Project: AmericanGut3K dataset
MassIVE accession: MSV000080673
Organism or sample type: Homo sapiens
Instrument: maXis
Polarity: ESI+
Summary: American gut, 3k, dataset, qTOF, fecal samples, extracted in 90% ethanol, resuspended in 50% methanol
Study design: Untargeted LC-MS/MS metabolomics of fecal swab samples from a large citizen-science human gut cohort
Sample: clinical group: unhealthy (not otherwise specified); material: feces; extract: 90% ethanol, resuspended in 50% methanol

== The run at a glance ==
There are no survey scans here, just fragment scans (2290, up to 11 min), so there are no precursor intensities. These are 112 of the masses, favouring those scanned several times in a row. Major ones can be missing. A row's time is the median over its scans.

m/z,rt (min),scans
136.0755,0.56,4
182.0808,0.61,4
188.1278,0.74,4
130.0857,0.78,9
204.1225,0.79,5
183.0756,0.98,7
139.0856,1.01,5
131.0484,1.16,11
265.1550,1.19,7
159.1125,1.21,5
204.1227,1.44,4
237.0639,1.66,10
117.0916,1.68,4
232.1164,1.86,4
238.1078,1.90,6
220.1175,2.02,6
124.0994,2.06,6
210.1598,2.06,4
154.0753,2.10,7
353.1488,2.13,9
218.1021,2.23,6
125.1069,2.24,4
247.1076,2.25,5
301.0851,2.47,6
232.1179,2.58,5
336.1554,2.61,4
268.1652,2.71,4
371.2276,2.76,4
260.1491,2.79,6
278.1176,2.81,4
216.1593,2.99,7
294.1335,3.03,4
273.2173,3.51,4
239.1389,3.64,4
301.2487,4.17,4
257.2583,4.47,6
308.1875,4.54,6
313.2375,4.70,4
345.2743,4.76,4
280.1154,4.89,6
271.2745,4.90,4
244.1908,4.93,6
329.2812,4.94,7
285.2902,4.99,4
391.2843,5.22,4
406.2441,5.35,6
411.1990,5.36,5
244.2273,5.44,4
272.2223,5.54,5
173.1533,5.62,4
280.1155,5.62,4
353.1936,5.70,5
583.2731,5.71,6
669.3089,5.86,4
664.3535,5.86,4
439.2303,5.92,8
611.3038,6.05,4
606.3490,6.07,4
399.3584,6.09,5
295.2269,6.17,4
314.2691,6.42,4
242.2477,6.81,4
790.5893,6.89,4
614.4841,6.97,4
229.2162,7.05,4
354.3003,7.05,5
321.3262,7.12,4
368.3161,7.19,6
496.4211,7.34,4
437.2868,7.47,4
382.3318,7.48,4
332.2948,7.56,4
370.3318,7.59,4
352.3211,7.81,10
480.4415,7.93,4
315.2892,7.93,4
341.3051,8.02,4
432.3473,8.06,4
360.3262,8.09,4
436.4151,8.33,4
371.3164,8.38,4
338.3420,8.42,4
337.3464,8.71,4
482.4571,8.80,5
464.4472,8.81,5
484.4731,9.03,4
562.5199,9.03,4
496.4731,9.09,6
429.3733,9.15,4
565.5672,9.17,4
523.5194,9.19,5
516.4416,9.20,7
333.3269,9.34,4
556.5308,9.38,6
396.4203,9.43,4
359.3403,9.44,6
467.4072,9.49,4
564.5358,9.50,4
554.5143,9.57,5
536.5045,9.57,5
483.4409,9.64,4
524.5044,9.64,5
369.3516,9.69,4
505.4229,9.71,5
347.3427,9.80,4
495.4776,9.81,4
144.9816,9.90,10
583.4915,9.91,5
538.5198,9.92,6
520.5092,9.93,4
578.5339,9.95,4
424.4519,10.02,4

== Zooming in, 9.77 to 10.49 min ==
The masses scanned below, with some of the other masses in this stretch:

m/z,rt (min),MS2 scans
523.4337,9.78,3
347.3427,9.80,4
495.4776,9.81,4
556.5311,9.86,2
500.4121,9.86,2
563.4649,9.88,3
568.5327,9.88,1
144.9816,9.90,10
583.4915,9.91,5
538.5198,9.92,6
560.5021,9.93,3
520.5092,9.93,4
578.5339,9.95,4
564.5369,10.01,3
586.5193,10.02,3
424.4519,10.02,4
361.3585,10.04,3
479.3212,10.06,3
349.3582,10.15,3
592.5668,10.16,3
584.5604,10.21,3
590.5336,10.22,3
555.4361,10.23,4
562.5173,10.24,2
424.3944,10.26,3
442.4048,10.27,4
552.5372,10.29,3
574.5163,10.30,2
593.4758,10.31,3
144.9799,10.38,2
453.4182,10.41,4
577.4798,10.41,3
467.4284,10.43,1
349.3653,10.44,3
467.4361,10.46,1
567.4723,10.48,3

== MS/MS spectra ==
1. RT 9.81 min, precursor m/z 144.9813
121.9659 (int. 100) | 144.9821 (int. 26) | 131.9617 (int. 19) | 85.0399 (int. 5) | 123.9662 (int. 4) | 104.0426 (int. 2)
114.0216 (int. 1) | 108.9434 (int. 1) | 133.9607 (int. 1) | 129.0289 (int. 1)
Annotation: Likely inorganic or metal-containing ion.

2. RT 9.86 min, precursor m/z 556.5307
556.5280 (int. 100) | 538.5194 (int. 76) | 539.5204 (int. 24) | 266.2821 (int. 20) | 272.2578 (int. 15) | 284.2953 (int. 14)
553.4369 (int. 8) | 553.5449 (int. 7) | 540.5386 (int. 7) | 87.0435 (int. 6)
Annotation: Ion C34H70NO4+, likely [M+H]+ of C34H69NO4; structure open. Class: Sphingolipids.
Peak formulas, by exact mass:
  556.5280 precursor
  538.5194 C34H68NO3+ (loss of H2O)
  272.2578 C16H34NO2+
  87.0435 C4H7O2+

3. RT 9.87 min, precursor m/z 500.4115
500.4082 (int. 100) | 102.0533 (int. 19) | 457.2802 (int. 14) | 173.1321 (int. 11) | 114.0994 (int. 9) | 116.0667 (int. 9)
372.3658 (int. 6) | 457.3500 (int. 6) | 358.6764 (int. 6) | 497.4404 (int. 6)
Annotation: Low-mass fragments fit 173.1321 C13H17+. No confident formula. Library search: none.

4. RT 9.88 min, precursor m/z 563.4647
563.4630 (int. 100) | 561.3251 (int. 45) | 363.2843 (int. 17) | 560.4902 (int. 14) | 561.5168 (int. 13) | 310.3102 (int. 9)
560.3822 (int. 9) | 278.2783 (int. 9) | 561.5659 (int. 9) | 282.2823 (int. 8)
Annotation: Best ion formula, uncertain: C33H64NaO5+. Another ion of the same compound would help confirm this.

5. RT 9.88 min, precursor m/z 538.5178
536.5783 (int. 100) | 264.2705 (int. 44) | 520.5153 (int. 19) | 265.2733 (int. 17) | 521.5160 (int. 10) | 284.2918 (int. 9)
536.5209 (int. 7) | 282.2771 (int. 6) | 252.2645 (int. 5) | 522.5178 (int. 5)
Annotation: Comes out with scan 2, and the two masses fit one molecule, C34H69NO4, as [M+H]+ there and [M+H-H2O]+ here. So this ion is probably C34H68NO3+.

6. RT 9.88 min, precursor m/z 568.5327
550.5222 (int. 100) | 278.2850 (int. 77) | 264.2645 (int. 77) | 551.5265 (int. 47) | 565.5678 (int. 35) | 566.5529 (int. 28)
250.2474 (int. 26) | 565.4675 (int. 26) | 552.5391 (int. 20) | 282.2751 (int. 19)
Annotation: Best ion formula, uncertain: C35H70NO4+. A better scan would help confirm this.

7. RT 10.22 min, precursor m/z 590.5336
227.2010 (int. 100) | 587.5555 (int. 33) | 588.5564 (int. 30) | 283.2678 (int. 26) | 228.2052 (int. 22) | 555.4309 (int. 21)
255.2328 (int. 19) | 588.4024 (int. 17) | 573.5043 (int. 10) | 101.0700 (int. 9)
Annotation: Precursor loses NH3 to 573.5043. Low-mass fragments fit 101.0700 C4H9N2O+. No confident formula. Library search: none.

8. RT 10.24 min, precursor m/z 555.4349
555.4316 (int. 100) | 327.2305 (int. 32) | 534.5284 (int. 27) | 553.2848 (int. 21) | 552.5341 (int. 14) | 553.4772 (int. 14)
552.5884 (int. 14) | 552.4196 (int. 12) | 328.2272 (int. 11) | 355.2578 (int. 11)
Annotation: No confident formula. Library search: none.

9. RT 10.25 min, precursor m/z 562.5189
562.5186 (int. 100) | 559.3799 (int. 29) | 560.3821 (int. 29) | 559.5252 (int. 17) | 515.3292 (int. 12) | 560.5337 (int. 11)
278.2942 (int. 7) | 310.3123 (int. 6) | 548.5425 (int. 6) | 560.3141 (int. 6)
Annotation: Ion formula C36H68NO3+; adduct and structure open. A better scan would help confirm this.

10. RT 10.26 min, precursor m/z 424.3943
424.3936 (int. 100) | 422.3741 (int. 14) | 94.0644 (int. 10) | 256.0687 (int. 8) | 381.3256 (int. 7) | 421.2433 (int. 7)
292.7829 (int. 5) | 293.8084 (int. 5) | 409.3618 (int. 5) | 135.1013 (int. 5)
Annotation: Low-mass fragments fit 135.1013 C6H15O3+, 94.0644 C6H8N+. No confident formula. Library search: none.

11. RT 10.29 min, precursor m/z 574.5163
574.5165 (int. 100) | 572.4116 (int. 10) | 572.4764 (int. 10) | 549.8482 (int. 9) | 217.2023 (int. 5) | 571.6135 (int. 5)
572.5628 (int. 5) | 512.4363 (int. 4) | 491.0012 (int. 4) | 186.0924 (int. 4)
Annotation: Ion formula C35H69NNaO3+; adduct and structure open. Another ion of the same compound would help confirm this.

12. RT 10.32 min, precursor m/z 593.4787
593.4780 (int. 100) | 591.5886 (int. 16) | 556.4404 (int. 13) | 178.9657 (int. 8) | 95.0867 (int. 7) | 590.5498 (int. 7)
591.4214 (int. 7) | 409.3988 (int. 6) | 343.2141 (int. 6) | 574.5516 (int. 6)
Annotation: Best ion formula, uncertain: C36H65O6+. A better scan would help confirm this.

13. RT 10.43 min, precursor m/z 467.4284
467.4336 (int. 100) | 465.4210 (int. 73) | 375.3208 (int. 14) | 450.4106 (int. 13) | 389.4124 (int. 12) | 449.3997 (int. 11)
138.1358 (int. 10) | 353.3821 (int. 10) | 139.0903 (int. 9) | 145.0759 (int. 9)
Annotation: Low-mass fragments fit 145.0759 C9H9N2+. No confident formula. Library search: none.

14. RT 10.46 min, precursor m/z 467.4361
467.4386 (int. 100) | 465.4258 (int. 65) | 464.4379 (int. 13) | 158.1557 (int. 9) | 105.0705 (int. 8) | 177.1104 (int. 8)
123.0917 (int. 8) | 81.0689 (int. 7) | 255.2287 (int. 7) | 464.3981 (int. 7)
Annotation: Low-mass fragments fit 123.0917 C7H11N2+. No confident formula. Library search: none.

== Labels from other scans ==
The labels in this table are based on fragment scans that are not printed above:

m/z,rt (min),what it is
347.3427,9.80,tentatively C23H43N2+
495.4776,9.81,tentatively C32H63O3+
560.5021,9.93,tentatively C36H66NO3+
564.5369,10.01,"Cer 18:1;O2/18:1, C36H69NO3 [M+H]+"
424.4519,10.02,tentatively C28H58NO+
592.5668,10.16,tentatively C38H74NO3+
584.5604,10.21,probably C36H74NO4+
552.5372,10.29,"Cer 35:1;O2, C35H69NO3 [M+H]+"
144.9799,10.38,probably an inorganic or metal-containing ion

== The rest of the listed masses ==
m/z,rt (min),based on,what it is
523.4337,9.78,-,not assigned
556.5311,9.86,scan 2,probably C34H69NO4 [M+H]+
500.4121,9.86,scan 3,not assigned
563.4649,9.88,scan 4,tentatively C33H64NaO5+
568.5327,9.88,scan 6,tentatively C35H70NO4+
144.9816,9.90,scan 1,probably an inorganic or metal-containing ion
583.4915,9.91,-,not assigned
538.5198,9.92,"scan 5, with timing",probably [M+H-H2O]+ of the molecule that gives 556.5311 (C34H69NO4)
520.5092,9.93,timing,probably [M+H-2H2O]+ of the molecule that gives 556.5311 (C34H69NO4)
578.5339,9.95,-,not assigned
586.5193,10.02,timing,probably [M+Na]+ of the molecule that gives 564.5369 (Cer 18:1;O2/18:1)
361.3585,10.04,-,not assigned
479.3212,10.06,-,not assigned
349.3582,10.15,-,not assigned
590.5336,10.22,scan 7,not assigned
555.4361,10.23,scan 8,not assigned
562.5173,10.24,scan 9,probably C36H68NO3+
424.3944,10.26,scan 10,not assigned
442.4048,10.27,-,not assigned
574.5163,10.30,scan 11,probably C35H69NNaO3+
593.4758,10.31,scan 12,tentatively C36H65O6+
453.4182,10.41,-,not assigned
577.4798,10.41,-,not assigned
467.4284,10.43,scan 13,not assigned
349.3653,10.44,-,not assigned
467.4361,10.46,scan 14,not assigned
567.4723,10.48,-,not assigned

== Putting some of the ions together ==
- At 9.86 min, 3 masses probably come from one molecule, C34H69NO4: 556.5311 [M+H]+, 538.5198 [M+H-H2O]+ and 520.5092 [M+H-2H2O]+.
- At 10.01 min, 2 masses probably come from one molecule, Cer 18:1;O2/18:1 (C36H69NO3): 564.5369 [M+H]+ and 586.5193 [M+Na]+.